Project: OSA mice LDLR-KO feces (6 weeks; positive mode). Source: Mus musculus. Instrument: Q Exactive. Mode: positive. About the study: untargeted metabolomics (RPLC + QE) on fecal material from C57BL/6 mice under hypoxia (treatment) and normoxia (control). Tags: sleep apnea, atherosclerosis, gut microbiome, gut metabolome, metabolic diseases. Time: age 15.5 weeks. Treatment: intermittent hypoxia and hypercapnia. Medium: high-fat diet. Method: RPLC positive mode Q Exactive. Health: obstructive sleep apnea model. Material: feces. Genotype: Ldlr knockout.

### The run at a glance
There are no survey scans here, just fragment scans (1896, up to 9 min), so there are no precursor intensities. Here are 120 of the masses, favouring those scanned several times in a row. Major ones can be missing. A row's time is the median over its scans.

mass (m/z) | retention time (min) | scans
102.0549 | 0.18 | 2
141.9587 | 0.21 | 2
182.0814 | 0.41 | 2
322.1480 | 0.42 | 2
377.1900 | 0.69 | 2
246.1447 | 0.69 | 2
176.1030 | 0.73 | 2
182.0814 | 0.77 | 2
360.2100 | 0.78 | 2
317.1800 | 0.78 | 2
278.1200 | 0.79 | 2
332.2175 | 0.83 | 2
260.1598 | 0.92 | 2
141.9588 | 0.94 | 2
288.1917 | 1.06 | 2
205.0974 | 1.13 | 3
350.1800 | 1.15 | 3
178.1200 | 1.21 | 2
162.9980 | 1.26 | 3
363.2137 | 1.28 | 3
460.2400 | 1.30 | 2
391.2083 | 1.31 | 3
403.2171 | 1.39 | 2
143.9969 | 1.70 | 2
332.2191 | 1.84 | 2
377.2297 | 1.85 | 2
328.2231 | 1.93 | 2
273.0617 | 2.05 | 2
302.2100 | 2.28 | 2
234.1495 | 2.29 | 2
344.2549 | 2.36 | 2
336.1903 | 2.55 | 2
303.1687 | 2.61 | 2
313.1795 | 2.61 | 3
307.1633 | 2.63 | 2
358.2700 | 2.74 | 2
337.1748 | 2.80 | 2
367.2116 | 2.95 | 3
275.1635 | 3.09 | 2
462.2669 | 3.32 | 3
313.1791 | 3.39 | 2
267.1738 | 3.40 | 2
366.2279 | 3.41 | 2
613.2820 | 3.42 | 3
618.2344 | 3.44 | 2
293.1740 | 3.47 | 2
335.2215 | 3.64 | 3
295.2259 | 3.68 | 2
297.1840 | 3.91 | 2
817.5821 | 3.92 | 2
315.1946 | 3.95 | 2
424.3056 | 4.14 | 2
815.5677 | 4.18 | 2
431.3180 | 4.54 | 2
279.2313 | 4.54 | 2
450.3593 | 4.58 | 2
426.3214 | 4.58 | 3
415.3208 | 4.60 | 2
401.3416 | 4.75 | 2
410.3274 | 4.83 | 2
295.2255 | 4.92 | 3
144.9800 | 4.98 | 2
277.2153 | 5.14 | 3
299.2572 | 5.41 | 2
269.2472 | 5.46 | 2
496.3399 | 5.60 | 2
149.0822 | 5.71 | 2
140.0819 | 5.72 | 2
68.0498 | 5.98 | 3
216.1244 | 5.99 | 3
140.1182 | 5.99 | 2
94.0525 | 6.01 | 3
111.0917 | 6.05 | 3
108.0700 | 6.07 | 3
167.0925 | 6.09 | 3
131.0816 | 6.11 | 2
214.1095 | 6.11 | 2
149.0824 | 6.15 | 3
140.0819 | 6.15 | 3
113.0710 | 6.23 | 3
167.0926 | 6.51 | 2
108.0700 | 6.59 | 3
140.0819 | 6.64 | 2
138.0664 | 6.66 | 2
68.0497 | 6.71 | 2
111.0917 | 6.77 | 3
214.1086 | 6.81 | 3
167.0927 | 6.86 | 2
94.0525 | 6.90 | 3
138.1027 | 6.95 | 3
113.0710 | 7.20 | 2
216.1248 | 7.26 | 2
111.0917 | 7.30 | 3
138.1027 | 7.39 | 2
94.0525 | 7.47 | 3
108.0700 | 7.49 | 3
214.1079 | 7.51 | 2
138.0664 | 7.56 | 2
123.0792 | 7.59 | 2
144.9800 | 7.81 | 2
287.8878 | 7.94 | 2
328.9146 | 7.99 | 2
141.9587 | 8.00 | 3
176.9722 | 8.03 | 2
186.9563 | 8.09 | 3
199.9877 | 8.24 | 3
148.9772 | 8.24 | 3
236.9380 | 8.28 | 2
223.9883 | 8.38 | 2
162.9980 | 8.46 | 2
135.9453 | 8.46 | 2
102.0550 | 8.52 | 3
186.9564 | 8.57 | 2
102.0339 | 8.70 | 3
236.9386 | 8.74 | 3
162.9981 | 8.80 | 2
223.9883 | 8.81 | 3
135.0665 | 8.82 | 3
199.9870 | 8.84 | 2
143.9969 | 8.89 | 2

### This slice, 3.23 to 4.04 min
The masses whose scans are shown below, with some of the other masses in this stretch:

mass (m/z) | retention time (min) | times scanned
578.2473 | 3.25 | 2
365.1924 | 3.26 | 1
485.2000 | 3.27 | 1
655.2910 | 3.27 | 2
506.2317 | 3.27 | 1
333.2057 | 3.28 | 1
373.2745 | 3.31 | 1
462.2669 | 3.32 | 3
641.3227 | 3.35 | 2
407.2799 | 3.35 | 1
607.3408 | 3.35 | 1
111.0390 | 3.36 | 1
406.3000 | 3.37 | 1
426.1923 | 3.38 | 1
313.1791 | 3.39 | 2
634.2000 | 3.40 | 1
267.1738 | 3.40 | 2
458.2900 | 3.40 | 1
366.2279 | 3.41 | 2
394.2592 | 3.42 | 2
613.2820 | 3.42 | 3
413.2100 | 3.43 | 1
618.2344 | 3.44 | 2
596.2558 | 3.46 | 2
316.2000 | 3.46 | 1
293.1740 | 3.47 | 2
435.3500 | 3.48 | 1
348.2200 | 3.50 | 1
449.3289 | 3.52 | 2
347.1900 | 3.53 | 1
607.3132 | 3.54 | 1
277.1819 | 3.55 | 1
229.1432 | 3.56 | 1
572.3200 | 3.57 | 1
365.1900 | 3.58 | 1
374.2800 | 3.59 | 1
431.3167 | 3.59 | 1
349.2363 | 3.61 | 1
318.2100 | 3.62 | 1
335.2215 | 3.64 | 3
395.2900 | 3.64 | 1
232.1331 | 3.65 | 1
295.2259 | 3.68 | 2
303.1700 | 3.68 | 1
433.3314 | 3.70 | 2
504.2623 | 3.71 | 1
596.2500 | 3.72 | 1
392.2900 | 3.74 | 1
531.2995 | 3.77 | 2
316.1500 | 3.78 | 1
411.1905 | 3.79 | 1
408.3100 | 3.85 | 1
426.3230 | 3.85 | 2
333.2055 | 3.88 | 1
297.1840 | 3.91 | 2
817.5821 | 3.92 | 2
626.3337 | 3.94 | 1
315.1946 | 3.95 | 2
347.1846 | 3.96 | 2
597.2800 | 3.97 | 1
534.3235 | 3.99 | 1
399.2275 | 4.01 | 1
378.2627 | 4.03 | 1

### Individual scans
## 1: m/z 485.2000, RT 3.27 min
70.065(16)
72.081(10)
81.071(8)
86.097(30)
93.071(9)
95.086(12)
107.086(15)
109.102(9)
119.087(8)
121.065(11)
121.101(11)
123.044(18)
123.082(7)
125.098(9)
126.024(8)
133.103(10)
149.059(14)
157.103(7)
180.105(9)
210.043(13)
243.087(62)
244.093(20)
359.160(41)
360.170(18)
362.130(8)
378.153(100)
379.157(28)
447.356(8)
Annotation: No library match. Formula: undetermined. Fragments with one fitting formula: 121.101 C9H13+, 119.087 C9H11+, 109.102 C8H13+, 107.086 C8H11+, 95.086 C7H11+, 93.071 C7H9+, 86.097 C5H12N+, 81.071 C6H9+, 72.081 C4H10N+, 70.065 C4H8N+.

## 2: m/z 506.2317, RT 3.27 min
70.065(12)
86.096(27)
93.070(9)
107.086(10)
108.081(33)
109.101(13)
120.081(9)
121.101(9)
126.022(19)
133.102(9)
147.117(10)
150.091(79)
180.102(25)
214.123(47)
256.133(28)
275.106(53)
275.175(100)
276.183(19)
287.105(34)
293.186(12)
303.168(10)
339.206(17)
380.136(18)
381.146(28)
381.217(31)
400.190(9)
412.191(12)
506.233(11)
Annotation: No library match. Formula: undetermined. Fragments with one fitting formula: 147.117 C11H15+, 133.102 C10H13+, 121.101 C9H13+, 120.081 C8H10N+, 109.101 C8H13+, 108.081 C7H10N+, 107.086 C8H11+, 93.070 C7H9+, 86.096 C5H12N+, 70.065 C4H8N+.

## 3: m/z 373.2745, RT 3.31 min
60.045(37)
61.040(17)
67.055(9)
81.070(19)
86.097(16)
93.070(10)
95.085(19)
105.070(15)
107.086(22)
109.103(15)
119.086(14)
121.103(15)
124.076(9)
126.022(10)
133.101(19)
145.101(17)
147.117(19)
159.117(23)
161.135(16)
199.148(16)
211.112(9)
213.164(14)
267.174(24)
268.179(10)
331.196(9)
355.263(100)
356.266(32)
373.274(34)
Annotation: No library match. Formula: undetermined. Losses from the precursor: H2O to 355.263. Fragments with one fitting formula: 159.117 C12H15+, 147.117 C11H15+, 145.101 C11H13+, 133.101 C10H13+, 119.086 C9H11+, 107.086 C8H11+, 105.070 C8H9+, 95.085 C7H11+, 93.070 C7H9+, 86.097 C5H12N+, 81.070 C6H9+, 67.055 C5H7+, 60.045 C2H6NO+.

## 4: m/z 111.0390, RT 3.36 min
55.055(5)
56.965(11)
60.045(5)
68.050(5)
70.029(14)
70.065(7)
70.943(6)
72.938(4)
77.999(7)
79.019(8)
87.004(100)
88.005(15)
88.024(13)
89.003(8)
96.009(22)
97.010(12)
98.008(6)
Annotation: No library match. Formula: undetermined.

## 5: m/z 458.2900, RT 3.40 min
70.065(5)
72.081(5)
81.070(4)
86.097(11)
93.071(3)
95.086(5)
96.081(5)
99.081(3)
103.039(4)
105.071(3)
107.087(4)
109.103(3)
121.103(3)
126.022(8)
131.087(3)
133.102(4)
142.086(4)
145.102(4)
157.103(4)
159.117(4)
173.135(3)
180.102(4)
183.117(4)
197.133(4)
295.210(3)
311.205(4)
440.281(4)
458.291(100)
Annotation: Ion formula probably C27H40NO5+. This scan alone may not settle the call.
Fragment ions:
- 458.291 C27H40NO5+ (precursor)
- 440.281 C27H38NO4+ (H2O lost)
- 197.133 C15H17+
- 183.117 C14H15+
- 180.102 C10H14NO2+
- 159.117 C12H15+
- 145.102 C11H13+
- 142.086 C7H12NO2+
- 133.102 C10H13+
- 107.087 C8H11+
- 105.071 C8H9+
- 103.039 C4H7O3+
- 99.081 C6H11O+
- 96.081 C6H10N+
- 95.086 C7H11+
- 93.071 C7H9+
- 86.097 C5H12N+
- 81.070 C6H9+
- 72.081 C4H10N+
- 70.065 C4H8N+

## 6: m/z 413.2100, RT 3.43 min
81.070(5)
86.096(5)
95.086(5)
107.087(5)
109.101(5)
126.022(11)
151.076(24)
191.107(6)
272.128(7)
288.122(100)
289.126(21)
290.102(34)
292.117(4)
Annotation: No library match. Formula: undetermined. Fragments with one fitting formula: 107.087 C8H11+, 86.096 C5H12N+, 81.070 C6H9+.

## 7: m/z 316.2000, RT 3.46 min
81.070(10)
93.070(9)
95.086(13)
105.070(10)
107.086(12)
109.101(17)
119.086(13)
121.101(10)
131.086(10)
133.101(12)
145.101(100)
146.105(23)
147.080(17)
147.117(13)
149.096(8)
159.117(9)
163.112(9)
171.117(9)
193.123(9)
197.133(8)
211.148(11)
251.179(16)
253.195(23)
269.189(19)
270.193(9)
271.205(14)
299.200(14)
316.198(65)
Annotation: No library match. Ranked ion formulas (unconfirmed): C18H26N3O2+ 0.25. Fragments with one fitting formula: 171.117 C13H15+, 159.117 C12H15+, 147.117 C11H15+, 145.101 C11H13+, 133.101 C10H13+, 131.086 C10H11+, 121.101 C9H13+, 119.086 C9H11+, 109.101 C8H13+, 107.086 C8H11+, 105.070 C8H9+, 95.086 C7H11+, 93.070 C7H9+, 81.070 C6H9+.

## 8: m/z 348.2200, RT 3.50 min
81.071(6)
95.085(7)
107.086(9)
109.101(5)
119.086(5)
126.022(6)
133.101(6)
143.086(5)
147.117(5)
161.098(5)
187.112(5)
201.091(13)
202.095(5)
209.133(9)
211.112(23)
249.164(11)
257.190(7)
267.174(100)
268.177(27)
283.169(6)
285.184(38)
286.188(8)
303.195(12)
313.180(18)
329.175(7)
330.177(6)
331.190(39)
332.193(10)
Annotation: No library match. Formula: undetermined. Fragments with one fitting formula: 147.117 C11H15+, 143.086 C11H11+, 133.101 C10H13+, 109.101 C8H13+, 107.086 C8H11+, 95.085 C7H11+, 81.071 C6H9+.

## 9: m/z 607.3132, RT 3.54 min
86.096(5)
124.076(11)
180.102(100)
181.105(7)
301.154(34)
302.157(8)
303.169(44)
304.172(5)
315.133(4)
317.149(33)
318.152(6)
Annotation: Ion formula probably C33H43N4O7+. Likely class: Tetrapyrroles and derivatives.
Fragment ions:
- 317.149 C17H21N2O4+
- 315.133 C17H19N2O4+
- 303.169 C17H23N2O3+
- 301.154 C17H21N2O3+
- 180.102 C10H14NO2+
- 124.076 C7H10NO+
- 86.096 C5H12N+

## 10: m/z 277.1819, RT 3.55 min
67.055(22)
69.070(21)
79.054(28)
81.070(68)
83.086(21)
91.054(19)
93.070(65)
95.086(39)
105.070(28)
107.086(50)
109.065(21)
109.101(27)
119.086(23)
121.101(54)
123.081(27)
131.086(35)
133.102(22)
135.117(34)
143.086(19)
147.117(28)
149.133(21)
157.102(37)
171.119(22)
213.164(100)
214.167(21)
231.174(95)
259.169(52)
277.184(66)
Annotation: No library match. Formula: undetermined. Fragments with one fitting formula: 157.102 C12H13+, 147.117 C11H15+, 143.086 C11H11+, 135.117 C10H15+, 133.102 C10H13+, 131.086 C10H11+, 121.101 C9H13+, 119.086 C9H11+, 107.086 C8H11+, 105.070 C8H9+, 83.086 C6H11+, 81.070 C6H9+, 79.054 C6H7+, 69.070 C5H9+, 67.055 C5H7+.

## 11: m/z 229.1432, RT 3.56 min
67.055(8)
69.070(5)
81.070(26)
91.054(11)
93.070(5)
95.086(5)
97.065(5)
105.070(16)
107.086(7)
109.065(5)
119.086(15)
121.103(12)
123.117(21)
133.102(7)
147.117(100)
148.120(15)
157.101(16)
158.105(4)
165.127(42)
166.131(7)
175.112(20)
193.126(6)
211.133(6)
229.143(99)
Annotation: Likely the lipid FA 12:2;O2 (C12H20O4, [M+H]+).
Fragment ions:
- 229.143 C12H21O4+ (precursor)
- 211.133 C12H19O3+ (H2O lost)
- 175.112 C12H15O+ (3 H2O lost)
- 165.127 C11H17O+ (CH2O2 + H2O lost)
- 157.101 C12H13+
- 147.117 C11H15+
- 133.102 C10H13+
- 123.117 C9H15+
- 119.086 C9H11+
- 109.065 C7H9O+
- 107.086 C8H11+
- 105.070 C8H9+
- 97.065 C6H9O+
- 95.086 C7H11+
- 93.070 C7H9+
- 91.054 C7H7+
- 81.070 C6H9+
- 69.070 C5H9+
- 67.055 C5H7+

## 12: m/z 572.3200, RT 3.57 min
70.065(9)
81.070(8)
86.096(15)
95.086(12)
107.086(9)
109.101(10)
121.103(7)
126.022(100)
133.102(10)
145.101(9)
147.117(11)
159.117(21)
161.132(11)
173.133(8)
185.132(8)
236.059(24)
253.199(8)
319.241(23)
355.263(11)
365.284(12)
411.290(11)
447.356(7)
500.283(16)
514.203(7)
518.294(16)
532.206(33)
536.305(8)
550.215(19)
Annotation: Ion formula probably C29H50NO8S+. This scan alone may not settle the call.
Fragment ions:
- 536.305 C29H46NO6S+ (2 H2O lost)
- 518.294 C29H44NO5S+ (3 H2O lost)
- 500.283 C29H42NO4S+
- 411.290 C27H39O3+
- 365.284 C26H37O+
- 355.263 C24H35O2+
- 253.199 C16H29S+
- 236.059 C8H14NO5S+
- 185.132 C14H17+
- 173.133 C13H17+
- 161.132 C12H17+
- 159.117 C12H15+
- 147.117 C11H15+
- 145.101 C11H13+
- 133.102 C10H13+
- 126.022 C2H8NO3S+
- 109.101 C8H13+
- 107.086 C8H11+
- 95.086 C7H11+
- 86.096 C5H12N+
- 81.070 C6H9+
- 70.065 C4H8N+

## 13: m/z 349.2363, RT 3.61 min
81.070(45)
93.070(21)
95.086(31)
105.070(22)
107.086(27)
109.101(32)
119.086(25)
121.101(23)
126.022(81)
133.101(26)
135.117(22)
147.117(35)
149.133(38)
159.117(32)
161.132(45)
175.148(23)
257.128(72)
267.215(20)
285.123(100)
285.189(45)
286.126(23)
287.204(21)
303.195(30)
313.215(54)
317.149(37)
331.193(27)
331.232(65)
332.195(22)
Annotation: C21H33O4+; most likely C21H32O4 as [M+H]+. No structure assigned.
Ranked candidates for C21H32O4 [M+H]+:
- Alfadolone, CC12CC(=O)C3C(CCC4CC(O)CCC43C)C1CCC2C(=O)CO, p=38%
- CC(=O)C1(O)CCC2C3CCC4CC(O)CCC4(C)C3C(=O)CC21C, p=10%
- not listed, p=52%
Fragment ions:
- 313.215 C21H29O2+ (2 H2O lost)
- 303.195 C19H27O3+ (C2H6O lost)
- 175.148 C13H19+
- 161.132 C12H17+
- 159.117 C12H15+
- 149.133 C11H17+
- 147.117 C11H15+
- 135.117 C10H15+
- 133.101 C10H13+
- 121.101 C9H13+
- 119.086 C9H11+
- 109.101 C8H13+
- 107.086 C8H11+
- 105.070 C8H9+
- 95.086 C7H11+
- 93.070 C7H9+
- 81.070 C6H9+

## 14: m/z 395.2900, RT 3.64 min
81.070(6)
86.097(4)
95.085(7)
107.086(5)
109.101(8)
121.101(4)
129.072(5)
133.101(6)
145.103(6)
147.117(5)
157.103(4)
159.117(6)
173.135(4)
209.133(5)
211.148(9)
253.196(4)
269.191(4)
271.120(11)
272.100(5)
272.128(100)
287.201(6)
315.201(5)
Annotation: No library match. Formula: undetermined. Fragments with one fitting formula: 159.117 C12H15+, 147.117 C11H15+, 133.101 C10H13+, 109.101 C8H13+, 107.086 C8H11+, 95.085 C7H11+, 81.070 C6H9+.

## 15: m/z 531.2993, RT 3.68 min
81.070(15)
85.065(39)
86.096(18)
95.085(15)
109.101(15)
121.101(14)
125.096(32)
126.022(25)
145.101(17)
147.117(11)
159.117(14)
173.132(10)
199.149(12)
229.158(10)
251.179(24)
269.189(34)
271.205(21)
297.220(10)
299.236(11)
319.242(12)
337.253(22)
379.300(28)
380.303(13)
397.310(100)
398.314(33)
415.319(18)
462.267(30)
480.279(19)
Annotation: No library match. Formula: undetermined. Fragments with one fitting formula: 159.117 C12H15+, 147.117 C11H15+, 145.101 C11H13+, 121.101 C9H13+, 109.101 C8H13+, 95.085 C7H11+, 86.096 C5H12N+, 81.070 C6H9+.

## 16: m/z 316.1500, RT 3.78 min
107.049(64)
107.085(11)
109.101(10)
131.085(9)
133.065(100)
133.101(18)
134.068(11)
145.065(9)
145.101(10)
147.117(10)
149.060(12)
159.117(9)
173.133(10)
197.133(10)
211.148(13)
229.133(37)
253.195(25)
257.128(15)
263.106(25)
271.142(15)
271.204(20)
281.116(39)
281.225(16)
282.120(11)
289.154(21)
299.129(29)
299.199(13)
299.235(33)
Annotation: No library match. Formula: undetermined. Fragments with one fitting formula: 173.133 C13H17+, 159.117 C12H15+, 147.117 C11H15+, 145.101 C11H13+, 133.101 C10H13+, 131.085 C10H11+, 109.101 C8H13+, 107.085 C8H11+.

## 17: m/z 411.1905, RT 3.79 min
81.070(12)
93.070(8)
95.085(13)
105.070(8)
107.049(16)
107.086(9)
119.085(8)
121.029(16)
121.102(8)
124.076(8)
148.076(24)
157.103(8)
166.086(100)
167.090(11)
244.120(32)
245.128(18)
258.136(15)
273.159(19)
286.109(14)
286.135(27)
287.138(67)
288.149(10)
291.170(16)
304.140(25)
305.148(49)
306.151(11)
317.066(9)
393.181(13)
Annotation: Ion formula probably C23H27N2O5+.
Fragment ions:
- 393.181 C23H25N2O4+ (H2O lost)
- 305.148 C16H21N2O4+
- 304.140 C16H20N2O4+•
- 291.170 C16H23N2O3+
- 287.138 C16H19N2O3+
- 286.135 C21H18O+•
- 286.109 C16H16NO4+
- 273.159 C16H21N2O2+
- 245.128 C14H17N2O2+
- 244.120 C14H16N2O2+•
- 166.086 C9H12NO2+
- 148.076 C9H10NO+
- 124.076 C7H10NO+
- 121.102 C9H13+
- 121.029 C7H5O2+
- 119.085 C9H11+
- 107.086 C8H11+
- 107.049 C7H7O+
- 105.070 C8H9+
- 95.085 C7H11+
- 93.070 C7H9+
- 81.070 C6H9+

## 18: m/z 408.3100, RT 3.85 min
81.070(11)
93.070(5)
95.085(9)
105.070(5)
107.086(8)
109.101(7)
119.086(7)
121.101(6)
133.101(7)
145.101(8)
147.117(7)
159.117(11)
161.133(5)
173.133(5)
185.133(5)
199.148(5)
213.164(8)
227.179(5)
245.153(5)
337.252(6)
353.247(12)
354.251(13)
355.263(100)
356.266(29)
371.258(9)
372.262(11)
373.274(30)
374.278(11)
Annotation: Tentatively 7alpha-hydroxy-3-oxo-5beta-cholan-24-oate, CC(CCC(=O)O)C1CCC2C3C(O)CC4CC(=O)CCC4(C)C3CCC12C or a related isomer (C24H38O4, [M+NH4]+). Likely class: Steroids and steroid derivatives.
Fragment ions:
- 373.274 C24H37O3+ (H2O + NH3 lost)
- 355.263 C24H35O2+ (2 H2O + NH3 lost)
- 337.252 C24H33O+
- 213.164 C16H21+
- 199.148 C15H19+
- 185.133 C14H17+
- 173.133 C13H17+
- 161.133 C12H17+
- 159.117 C12H15+
- 147.117 C11H15+
- 145.101 C11H13+
- 133.101 C10H13+
- 121.101 C9H13+
- 119.086 C9H11+
- 109.101 C8H13+
- 107.086 C8H11+
- 105.070 C8H9+
- 95.085 C7H11+
- 93.070 C7H9+
- 81.070 C6H9+

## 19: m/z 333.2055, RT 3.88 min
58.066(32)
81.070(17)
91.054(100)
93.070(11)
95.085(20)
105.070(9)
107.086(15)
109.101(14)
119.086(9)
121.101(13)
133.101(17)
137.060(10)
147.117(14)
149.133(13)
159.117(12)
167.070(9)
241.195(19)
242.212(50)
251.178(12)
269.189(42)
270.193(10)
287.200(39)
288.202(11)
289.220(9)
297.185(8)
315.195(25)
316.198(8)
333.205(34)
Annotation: C20H29O4+; most likely C20H28O4 as [M+H]+. No structure assigned.
Fragment ions:
- 333.205 C20H29O4+ (precursor)
- 315.195 C20H27O3+ (H2O lost)
- 297.185 C20H25O2+ (2 H2O lost)
- 287.200 C19H27O2+ (CH2O2 lost)
- 269.189 C19H25O+ (CH2O2 + H2O lost)
- 251.178 C19H23+
- 241.195 C18H25+ (C2H4O4 lost)
- 167.070 C9H11O3+
- 159.117 C12H15+
- 149.133 C11H17+
- 147.117 C11H15+
- 137.060 C8H9O2+
- 133.101 C10H13+
- 121.101 C9H13+
- 119.086 C9H11+
- 109.101 C8H13+
- 107.086 C8H11+
- 105.070 C8H9+
- 95.085 C7H11+
- 93.070 C7H9+
- 91.054 C7H7+
- 81.070 C6H9+

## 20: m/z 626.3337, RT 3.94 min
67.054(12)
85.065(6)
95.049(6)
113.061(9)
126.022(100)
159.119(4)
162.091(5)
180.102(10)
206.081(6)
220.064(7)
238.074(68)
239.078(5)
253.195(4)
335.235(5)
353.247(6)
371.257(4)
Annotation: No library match. Formula: undetermined. Fragments with one fitting formula: 113.061 C6H9O2+, 67.054 C5H7+.

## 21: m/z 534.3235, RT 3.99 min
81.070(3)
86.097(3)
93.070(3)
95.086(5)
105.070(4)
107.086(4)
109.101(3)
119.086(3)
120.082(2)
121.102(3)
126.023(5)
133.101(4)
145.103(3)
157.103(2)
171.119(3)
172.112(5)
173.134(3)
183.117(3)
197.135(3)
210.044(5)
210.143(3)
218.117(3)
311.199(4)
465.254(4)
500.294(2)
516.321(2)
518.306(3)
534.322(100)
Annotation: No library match. Formula: undetermined. Fragments with one fitting formula: 172.112 C12H14N+, 133.101 C10H13+, 119.086 C9H11+, 109.101 C8H13+, 107.086 C8H11+, 105.070 C8H9+, 95.086 C7H11+, 93.070 C7H9+, 86.097 C5H12N+, 81.070 C6H9+.

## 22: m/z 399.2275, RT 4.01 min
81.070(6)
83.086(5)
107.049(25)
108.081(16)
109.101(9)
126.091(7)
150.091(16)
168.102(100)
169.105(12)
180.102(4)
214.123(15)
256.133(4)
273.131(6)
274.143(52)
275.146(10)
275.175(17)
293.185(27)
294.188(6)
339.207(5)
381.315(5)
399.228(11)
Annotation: C23H31N2O4+; most likely C23H30N2O4 as [M+H]+. No structure assigned.
Fragment ions:
- 399.228 C23H31N2O4+ (precursor)
- 339.207 C21H27N2O2+ (C2H4O2 lost)
- 293.185 C16H25N2O3+
- 275.175 C16H23N2O2+
- 274.143 C16H20NO3+
- 256.133 C16H18NO2+
- 214.123 C14H16NO+
- 180.102 C10H14NO2+
- 168.102 C9H14NO2+
- 150.091 C9H12NO+
- 126.091 C7H12NO+
- 109.101 C8H13+
- 108.081 C7H10N+
- 107.049 C7H7O+
- 83.086 C6H11+
- 81.070 C6H9+

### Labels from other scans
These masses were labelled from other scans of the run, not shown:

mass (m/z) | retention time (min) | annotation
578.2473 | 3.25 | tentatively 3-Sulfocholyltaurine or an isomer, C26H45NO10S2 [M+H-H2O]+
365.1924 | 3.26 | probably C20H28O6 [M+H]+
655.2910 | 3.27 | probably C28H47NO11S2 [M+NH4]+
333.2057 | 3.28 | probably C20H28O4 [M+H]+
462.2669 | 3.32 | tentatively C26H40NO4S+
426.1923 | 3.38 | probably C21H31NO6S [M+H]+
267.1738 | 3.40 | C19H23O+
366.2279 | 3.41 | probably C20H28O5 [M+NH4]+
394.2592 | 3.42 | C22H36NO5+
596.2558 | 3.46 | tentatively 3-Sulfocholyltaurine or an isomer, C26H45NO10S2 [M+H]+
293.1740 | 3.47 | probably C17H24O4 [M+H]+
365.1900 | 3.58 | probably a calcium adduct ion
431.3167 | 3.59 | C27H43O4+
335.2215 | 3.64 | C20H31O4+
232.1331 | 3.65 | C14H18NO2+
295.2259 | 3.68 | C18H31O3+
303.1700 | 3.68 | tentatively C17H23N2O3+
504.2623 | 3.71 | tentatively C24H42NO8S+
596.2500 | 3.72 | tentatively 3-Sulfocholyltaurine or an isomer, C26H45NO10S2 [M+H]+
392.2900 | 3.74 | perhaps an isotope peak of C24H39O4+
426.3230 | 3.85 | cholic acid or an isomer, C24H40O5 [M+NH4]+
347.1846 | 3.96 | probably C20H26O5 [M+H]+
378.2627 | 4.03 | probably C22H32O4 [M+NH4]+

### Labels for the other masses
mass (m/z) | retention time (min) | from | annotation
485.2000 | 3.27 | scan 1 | unassigned
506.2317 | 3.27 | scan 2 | unassigned
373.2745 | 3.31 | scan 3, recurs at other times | unassigned (perhaps background, or a peak's tail)
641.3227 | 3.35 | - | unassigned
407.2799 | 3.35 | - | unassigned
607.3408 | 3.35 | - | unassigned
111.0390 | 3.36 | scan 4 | unassigned
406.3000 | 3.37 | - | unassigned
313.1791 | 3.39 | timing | probably [M+H-2H2O]+ of the molecule that gives 366.2279 (C20H28O5)
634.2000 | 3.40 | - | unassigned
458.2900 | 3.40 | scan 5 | tentatively C27H40NO5+
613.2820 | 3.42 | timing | probably [M+NH4]+ of the molecule that gives 596.2558 (tentatively 3-Sulfocholyltaurine or an isomer)
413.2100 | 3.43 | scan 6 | unassigned
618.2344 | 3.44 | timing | probably [M+Na]+ of the molecule that gives 596.2558 (tentatively 3-Sulfocholyltaurine or an isomer)
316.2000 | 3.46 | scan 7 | unassigned
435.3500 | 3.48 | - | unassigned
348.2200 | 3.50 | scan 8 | unassigned
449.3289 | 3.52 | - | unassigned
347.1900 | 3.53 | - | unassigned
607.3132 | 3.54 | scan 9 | tentatively C33H43N4O7+
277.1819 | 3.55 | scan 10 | unassigned
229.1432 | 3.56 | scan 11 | likely FA 12:2;O2, C12H20O4 [M+H]+
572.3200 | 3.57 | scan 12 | tentatively C29H50NO8S+
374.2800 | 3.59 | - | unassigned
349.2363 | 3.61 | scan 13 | probably C21H32O4 [M+H]+
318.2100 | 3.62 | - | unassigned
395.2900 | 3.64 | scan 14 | unassigned
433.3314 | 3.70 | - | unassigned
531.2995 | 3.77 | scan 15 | unassigned
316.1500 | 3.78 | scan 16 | unassigned
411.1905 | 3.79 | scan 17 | tentatively C23H27N2O5+
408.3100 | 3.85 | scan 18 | tentatively 7alpha-hydroxy-3-oxo-5beta-cholan-24-oate or an isomer, C24H38O4 [M+NH4]+
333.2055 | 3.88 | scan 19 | probably C20H28O4 [M+H]+
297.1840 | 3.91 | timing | probably [M+H-2H2O]+ of the molecule that gives 333.2055 (C20H28O4)
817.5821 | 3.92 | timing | probably [2M+H]+ of the molecule that gives 426.3230 (cholic acid or an isomer)
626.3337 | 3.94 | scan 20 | unassigned
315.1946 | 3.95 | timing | probably [M+H-H2O]+ of the molecule that gives 333.2055 (C20H28O4)
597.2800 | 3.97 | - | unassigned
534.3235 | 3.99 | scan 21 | unassigned
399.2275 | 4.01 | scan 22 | probably C23H30N2O4 [M+H]+

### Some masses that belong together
- At 3.41 min, 2 masses probably come from one molecule, C20H28O5: 366.2279 [M+NH4]+ and 313.1791 [M+H-2H2O]+.
- At 3.46 min, 3 masses probably come from one molecule, tentatively 3-Sulfocholyltaurine or an isomer (C26H45NO10S2): 596.2558 [M+H]+, 618.2344 [M+Na]+ and 613.2820 [M+NH4]+.
- At 3.85 min, 2 masses probably come from one molecule, cholic acid or an isomer (C24H40O5): 426.3230 [M+NH4]+ and 817.5821 [2M+H]+.
- At 3.88 min, 3 masses probably come from one molecule, C20H28O4: 333.2055 [M+H]+, 315.1946 [M+H-H2O]+ and 297.1840 [M+H-2H2O]+.